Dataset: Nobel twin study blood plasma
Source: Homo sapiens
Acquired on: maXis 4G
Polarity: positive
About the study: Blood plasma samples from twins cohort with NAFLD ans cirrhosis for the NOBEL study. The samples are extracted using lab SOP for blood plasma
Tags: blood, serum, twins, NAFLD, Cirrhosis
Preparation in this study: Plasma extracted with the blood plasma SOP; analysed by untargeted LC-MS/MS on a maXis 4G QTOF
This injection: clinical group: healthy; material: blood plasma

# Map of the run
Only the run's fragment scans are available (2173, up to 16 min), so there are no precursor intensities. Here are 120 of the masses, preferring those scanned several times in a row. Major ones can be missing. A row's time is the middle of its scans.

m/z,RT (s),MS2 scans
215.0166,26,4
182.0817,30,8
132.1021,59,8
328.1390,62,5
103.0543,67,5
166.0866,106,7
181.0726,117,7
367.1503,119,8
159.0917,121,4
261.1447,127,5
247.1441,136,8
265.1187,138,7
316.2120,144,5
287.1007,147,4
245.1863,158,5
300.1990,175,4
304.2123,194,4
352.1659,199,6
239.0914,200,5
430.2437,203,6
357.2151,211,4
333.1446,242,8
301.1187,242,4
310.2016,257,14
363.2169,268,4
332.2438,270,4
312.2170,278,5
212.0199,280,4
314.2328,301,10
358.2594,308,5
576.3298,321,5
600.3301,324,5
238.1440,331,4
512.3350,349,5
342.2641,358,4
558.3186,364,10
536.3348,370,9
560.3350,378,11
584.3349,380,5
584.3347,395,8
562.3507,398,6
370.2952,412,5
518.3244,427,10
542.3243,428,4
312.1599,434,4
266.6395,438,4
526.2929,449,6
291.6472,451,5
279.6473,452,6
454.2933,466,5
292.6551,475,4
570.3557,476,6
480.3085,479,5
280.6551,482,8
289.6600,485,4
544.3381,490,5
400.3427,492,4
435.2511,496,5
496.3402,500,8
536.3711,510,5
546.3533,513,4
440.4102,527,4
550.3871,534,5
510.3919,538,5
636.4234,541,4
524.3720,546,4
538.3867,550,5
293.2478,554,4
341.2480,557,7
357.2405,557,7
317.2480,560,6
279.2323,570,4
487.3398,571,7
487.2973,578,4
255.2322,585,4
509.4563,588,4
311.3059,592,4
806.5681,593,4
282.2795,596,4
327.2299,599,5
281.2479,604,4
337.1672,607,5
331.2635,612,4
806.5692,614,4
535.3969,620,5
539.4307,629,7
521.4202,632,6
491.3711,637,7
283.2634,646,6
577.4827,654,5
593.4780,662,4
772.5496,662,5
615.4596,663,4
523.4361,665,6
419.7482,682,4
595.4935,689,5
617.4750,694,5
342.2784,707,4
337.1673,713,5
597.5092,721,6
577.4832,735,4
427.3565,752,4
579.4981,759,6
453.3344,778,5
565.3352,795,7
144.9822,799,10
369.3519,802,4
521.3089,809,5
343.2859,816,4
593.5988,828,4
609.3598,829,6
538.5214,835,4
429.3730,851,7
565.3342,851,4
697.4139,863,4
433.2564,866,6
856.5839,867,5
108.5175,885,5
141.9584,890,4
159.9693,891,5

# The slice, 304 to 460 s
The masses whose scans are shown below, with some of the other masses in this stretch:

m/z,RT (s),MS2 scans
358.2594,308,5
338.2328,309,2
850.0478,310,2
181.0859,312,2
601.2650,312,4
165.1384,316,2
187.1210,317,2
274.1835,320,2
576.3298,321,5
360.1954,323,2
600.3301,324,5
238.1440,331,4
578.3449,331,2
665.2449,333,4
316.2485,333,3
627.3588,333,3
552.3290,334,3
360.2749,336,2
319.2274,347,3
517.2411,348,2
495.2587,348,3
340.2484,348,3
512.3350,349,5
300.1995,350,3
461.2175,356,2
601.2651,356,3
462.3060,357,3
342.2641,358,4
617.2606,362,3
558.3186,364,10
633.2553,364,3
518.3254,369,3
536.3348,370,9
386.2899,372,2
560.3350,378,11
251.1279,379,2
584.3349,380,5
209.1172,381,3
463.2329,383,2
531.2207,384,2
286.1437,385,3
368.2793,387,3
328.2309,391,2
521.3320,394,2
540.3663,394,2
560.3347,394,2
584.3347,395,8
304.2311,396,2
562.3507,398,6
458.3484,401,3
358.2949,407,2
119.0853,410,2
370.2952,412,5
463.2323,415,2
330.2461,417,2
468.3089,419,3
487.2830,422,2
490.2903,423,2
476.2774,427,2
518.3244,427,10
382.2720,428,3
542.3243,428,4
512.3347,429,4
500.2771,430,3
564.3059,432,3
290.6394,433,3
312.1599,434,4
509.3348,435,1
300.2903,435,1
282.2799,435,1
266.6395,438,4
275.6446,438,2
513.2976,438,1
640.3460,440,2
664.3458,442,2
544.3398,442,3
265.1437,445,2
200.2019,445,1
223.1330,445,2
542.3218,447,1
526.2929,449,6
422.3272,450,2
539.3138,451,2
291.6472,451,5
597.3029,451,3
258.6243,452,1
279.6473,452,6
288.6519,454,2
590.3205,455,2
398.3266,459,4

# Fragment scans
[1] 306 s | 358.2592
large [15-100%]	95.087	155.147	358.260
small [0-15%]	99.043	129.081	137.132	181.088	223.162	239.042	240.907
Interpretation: Ion formula probably C19H36NO5+. This scan alone may not settle the call.

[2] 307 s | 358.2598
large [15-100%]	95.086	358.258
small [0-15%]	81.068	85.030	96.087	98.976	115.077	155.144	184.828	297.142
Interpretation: Ion formula probably C19H36NO5+. This scan alone may not settle the call.

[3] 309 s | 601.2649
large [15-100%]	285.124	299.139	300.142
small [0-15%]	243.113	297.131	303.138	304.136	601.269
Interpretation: Likely formula C33H36N4O7 ([M+H]+, ion C33H37N4O7+). Estimated probability 0.89. Class: Tetrapyrroles and derivatives.
Annotated peaks: 243.113 C14H15N2O2+; 285.124 C16H17N2O3+; 299.139 C17H19N2O3+; 303.138 C21H19O2+; 601.269 C33H37N4O7+ (precursor)

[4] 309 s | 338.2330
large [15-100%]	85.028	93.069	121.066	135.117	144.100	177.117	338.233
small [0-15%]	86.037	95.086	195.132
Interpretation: Ion formula probably C19H32NO4+.

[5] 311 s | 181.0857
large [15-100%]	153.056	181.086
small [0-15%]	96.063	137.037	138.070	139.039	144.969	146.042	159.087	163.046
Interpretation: Composition C10H13O3+; not identified further. This scan alone may not settle the call.

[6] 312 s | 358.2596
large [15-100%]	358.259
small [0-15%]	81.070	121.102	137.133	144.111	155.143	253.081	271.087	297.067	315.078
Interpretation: Ion formula probably C19H36NO5+. This scan alone may not settle the call.

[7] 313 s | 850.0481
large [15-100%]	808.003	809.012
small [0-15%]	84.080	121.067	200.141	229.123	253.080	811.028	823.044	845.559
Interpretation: Mass differences fit C3H6 to 808.003. By mass alone: 84.080 C5H10N+.

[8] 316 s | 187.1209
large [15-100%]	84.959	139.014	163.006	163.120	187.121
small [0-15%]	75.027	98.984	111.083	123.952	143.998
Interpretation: Ion formula probably C10H16N2Na+. This ion alone may not settle the call. Some main peaks are unassigned, so the spectrum may be mixed.

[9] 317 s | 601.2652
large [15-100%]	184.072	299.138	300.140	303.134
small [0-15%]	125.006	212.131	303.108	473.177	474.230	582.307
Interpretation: Ion formula probably C33H37N4O7+. Estimated probability 0.52.
Annotated peaks: 212.131 C14H16N2+•; 299.138 C17H19N2O3+; 303.108 C14H15N4O4+; 303.134 C16H19N2O4+

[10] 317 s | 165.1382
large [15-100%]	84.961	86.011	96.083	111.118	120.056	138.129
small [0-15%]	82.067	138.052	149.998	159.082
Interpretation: Ion formula probably C10H17N2+. This scan alone may not settle the call. Some main peaks are unassigned, so the spectrum may be mixed.

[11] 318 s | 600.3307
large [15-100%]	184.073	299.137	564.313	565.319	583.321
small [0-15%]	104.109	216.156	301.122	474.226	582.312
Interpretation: A weak lead: PC 22:5;O, C30H50NO9P, [M+H]+. Estimated probability 0.58.
Annotated peaks: 184.073 C5H15NO4P+; 299.137 C14H21NO6+•; 301.122 C21H17O2+; 474.226 C22H37NO8P+ (C8H14O lost)

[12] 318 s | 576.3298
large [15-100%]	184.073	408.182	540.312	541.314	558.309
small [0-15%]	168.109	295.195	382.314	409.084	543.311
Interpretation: Ion formula probably C28H51NO9P+.

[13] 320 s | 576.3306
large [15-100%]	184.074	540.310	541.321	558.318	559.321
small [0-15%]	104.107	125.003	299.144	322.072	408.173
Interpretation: Ion formula probably C28H51NO9P+. Estimated probability 0.87.
Annotated peaks: 104.107 C5H14NO+; 184.074 C5H15NO4P+; 299.144 C22H19O+; 540.310 C28H47NO7P+ (2 H2O lost); 558.318 C28H49NO8P+ (H2O lost)

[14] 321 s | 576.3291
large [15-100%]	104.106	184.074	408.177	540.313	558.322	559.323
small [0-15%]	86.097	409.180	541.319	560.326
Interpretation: A weak lead: LPC 20:4;O2, C28H50NO9P, [M+H]+. Estimated probability 0.69.
Annotated peaks: 86.097 C5H12N+; 104.106 C5H14NO+; 184.074 C5H15NO4P+; 408.177 C17H31NO8P+ (C11H20O lost)

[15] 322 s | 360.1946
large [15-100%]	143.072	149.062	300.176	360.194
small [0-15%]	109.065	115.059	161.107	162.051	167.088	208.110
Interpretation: By mass alone: 161.107 C10H13N2+, 109.065 C7H9O+.

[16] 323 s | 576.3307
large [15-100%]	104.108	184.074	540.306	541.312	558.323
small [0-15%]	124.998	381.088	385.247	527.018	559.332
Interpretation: Likely formula C28H50NO9P ([M+H]+, ion C28H51NO9P+). This scan alone may not settle the call. Estimated probability 0.74.
Annotated peaks: 104.108 C5H14NO+; 184.074 C5H15NO4P+; 540.306 C28H47NO7P+ (2 H2O lost)

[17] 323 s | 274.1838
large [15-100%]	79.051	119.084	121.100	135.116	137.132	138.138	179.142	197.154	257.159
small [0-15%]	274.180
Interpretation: Ion formula probably C14H28NO2S+. This scan alone may not settle the call.

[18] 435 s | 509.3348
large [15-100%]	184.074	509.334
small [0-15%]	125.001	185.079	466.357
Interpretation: Ion formula probably C24H50N2O7P+. This scan alone may not settle the call. Estimated probability 0.72.
Annotated peaks: 184.074 C5H15NO4P+; 509.334 C24H50N2O7P+ (precursor)
Structure candidates for C24H49N2O7P [M+H]+, most likely first: CCCCCCCCCCCCCCCC(=O)NC(COP(=O)([O-])OCC[N+](C)(C)C)C(=O)O 25%; not listed 75%

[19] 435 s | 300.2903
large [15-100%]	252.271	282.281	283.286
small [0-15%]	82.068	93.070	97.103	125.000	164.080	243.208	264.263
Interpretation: Composition C18H38NO2+; not identified further.

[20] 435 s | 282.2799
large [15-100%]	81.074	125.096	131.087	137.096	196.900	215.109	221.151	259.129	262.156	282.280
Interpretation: Composition C18H36NO+; not identified further. This scan alone may not settle the call. Some main peaks are unassigned, so the spectrum may be mixed.

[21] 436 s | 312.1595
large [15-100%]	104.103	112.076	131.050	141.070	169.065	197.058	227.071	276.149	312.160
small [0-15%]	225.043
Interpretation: Likely Piperettine, O=C(C=CC=CC=Cc1ccc2c(c1)OCO2)N1CCCCC1 (C19H21NO3, [M+H]+). Estimated probability 0.71.
Annotated peaks: 112.076 C6H10NO+ (*C(=O)N1CCCCC1); 131.050 C9H7O+ (C10H15NO2 lost); 141.070 C11H9+ (C8H13NO3 lost); 169.065 C12H9O+ (C7H13NO2 lost); 312.160 C19H22NO3+ (precursor)
Structure candidates for C19H21NO3 [M+H]+, most likely first: Piperettine, O=C(C=CC=CC=Cc1ccc2c(c1)OCO2)N1CCCCC1 71%; not listed 29%

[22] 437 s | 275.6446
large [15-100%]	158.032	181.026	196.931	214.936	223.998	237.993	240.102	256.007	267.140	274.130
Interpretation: Not annotated.

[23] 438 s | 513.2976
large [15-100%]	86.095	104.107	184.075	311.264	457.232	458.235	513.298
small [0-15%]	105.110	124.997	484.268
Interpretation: By mass alone: 104.107 C5H14NO+.

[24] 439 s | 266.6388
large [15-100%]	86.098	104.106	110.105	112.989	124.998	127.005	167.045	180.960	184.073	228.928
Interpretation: Unknown.

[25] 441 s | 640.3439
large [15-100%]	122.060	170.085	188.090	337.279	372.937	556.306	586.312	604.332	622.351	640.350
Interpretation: Ion formula probably C29H55NO12P+. This scan alone may not settle the call.

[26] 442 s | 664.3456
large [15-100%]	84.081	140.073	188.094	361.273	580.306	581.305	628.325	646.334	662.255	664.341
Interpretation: Mass differences fit H2O to 646.334, 2 H2O to 628.325. By mass alone: 84.081 C5H10N+.

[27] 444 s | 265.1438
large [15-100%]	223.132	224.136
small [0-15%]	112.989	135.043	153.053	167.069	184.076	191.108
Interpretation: Likely formula C15H20O4 ([M+H]+, ion C15H21O4+). This scan alone may not settle the call. Estimated probability 0.85.
Annotated peaks: 135.043 C8H7O2+ (C7H14O2 lost); 223.132 C13H19O3+ (C2H2O lost)

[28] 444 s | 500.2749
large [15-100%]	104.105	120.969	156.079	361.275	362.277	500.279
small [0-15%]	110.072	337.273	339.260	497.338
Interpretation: Likely formula C23H44NO7P ([M+Na]+, ion C23H44NNaO7P+). This scan alone may not settle the call. Estimated probability 0.90.
Annotated peaks: 120.969 C2H2O4P+; 500.279 C23H44NNaO7P+ (precursor)

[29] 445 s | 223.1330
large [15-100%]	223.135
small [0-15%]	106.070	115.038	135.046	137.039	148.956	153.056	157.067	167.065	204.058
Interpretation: No annotation.

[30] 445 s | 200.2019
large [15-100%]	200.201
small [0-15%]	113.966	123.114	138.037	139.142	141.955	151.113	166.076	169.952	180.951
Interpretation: Ion formula probably C12H26NO+. This scan alone may not settle the call.

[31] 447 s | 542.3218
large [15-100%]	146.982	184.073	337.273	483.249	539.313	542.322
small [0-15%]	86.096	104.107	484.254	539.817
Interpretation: Ion formula probably C26H50NNaO7P+. Estimated probability 0.87.
Annotated peaks: 86.096 C5H12N+; 104.107 C5H14NO+; 146.982 C2H5NaO4P+; 337.273 C21H37O3+; 483.249 C23H41NaO7P+ (C3H9N lost)

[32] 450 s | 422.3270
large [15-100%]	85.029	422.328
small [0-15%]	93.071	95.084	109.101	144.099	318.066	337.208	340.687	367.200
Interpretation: Ion formula probably C25H44NO4+.

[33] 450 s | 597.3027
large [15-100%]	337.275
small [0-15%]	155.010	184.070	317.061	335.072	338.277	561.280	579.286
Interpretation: A weak lead: LPI 18:2, C27H49O12P, [M+H]+. This scan alone may not settle the call. Estimated probability 0.69.
Annotated peaks: 155.010 C3H8O5P+; 337.275 C21H37O3+

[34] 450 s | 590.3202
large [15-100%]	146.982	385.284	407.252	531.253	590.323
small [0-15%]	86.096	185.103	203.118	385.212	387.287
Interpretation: Probably LPC 22:6, C30H50NO7P, as [M+Na]+. This scan alone may not settle the call. Estimated probability 0.73.
Annotated peaks: 86.096 C5H12N+; 146.982 C2H5NaO4P+; 385.212 C18H35NaO5P+; 385.284 C20H43NaO3P+; 387.287 C23H40NaO3+; 407.252 C18H41NaO6P+ (C12H9NO lost); 590.323 C30H50NNaO7P+ (precursor)

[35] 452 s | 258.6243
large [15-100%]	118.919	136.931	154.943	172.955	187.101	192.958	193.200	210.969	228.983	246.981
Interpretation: Reads as inorganic or metal-containing ion. Estimated probability 0.80.

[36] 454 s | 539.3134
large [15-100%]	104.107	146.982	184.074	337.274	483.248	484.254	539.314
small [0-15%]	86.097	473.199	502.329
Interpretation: By mass alone: 104.107 C5H14NO+, 86.097 C5H12N+.

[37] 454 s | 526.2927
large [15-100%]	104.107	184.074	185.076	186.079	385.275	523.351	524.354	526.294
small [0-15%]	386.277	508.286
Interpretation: Composition C27H45NO7P+; not identified further. This scan alone may not settle the call.

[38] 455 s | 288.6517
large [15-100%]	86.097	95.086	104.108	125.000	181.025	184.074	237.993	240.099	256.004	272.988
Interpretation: No annotation.

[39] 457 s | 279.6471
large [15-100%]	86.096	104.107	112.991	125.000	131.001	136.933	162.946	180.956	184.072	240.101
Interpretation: Unassigned.

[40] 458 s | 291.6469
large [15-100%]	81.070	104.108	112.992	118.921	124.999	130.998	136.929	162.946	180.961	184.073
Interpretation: By mass alone: 81.070 C6H9+.

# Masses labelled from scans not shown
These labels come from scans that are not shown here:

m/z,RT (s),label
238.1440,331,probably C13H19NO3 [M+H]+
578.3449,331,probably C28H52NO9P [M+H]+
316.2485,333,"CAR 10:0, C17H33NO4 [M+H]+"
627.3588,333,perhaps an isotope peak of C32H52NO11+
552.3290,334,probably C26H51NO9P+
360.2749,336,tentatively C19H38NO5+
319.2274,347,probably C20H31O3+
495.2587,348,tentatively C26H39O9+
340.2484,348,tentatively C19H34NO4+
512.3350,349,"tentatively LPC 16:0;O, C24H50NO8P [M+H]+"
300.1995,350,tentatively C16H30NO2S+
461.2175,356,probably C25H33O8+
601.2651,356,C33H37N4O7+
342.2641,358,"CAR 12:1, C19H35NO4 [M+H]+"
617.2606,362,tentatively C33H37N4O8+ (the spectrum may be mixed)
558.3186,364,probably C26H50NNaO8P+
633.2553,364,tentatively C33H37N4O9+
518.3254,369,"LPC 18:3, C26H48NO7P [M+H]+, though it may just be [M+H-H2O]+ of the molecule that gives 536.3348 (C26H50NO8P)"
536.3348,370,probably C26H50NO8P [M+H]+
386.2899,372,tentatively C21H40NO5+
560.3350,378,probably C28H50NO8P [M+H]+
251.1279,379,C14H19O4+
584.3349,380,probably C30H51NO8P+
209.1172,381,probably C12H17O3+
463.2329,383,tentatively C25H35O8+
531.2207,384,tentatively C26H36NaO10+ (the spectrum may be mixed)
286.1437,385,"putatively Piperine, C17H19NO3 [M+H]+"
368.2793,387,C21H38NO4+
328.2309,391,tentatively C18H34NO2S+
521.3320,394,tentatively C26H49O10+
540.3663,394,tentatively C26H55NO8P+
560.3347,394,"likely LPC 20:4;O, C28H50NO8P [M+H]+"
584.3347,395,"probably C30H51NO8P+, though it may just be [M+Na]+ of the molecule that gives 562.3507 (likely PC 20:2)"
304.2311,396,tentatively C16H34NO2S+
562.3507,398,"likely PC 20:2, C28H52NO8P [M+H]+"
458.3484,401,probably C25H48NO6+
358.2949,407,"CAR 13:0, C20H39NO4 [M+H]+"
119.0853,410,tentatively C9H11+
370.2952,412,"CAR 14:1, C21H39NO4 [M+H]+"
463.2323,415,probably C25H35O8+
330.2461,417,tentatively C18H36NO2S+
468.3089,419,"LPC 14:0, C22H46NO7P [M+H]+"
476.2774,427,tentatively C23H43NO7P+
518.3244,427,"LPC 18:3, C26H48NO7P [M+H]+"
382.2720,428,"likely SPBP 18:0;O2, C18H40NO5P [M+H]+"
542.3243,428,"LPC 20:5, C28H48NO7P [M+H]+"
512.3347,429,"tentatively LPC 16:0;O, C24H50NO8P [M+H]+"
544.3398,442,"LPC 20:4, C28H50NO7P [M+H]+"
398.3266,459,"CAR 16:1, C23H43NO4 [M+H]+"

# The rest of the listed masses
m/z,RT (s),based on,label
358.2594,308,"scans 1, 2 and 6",tentatively C19H36NO5+
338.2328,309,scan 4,tentatively C19H32NO4+
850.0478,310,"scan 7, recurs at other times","no label (perhaps background, or a peak's tail)"
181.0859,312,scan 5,probably C10H13O3+
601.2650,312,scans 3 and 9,probably C33H36N4O7 [M+H]+
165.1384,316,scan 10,tentatively C10H17N2+ (the spectrum may be mixed)
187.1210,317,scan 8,tentatively C10H16N2Na+ (the spectrum may be mixed)
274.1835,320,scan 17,tentatively C14H28NO2S+
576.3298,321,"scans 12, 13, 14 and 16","tentatively LPC 20:4;O2, C28H50NO9P [M+H]+"
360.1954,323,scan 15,no label
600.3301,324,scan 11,"tentatively PC 22:5;O, C30H50NO9P [M+H]+"
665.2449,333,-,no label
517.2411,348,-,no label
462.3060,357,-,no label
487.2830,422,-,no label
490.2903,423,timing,probably [M+Na]+ of the molecule that gives 468.3089 (LPC 14:0)
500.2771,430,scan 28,probably C23H44NO7P [M+Na]+
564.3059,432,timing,probably [M+Na]+ of the molecule that gives 542.3243 (LPC 20:5)
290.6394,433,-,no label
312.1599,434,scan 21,"likely Piperettine, C19H21NO3 [M+H]+"
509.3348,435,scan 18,tentatively C24H50N2O7P+
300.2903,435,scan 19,probably C18H38NO2+
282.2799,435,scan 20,probably C18H36NO+ (the spectrum may be mixed)
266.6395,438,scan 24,no label
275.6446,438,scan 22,no label
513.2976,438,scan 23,no label
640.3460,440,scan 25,tentatively C29H55NO12P+
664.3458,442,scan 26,no label
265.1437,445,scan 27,probably C15H20O4 [M+H]+
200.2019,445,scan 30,tentatively C12H26NO+
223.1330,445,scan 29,no label
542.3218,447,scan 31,tentatively C26H50NNaO7P+
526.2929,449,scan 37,probably C27H45NO7P+
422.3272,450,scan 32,tentatively C25H44NO4+
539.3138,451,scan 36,no label
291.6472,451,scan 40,no label
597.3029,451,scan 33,"tentatively LPI 18:2, C27H49O12P [M+H]+"
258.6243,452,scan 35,probably an inorganic or metal-containing ion
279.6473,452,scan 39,no label
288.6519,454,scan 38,no label
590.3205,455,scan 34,"likely LPC 22:6, C30H50NO7P [M+Na]+"

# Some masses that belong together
- At 419 s, 2 masses probably come from one molecule, LPC 14:0 (C22H46NO7P): 468.3089 [M+H]+ and 490.2903 [M+Na]+.
- At 428 s, 2 masses probably come from one molecule, LPC 20:5 (C28H48NO7P): 542.3243 [M+H]+ and 564.3059 [M+Na]+.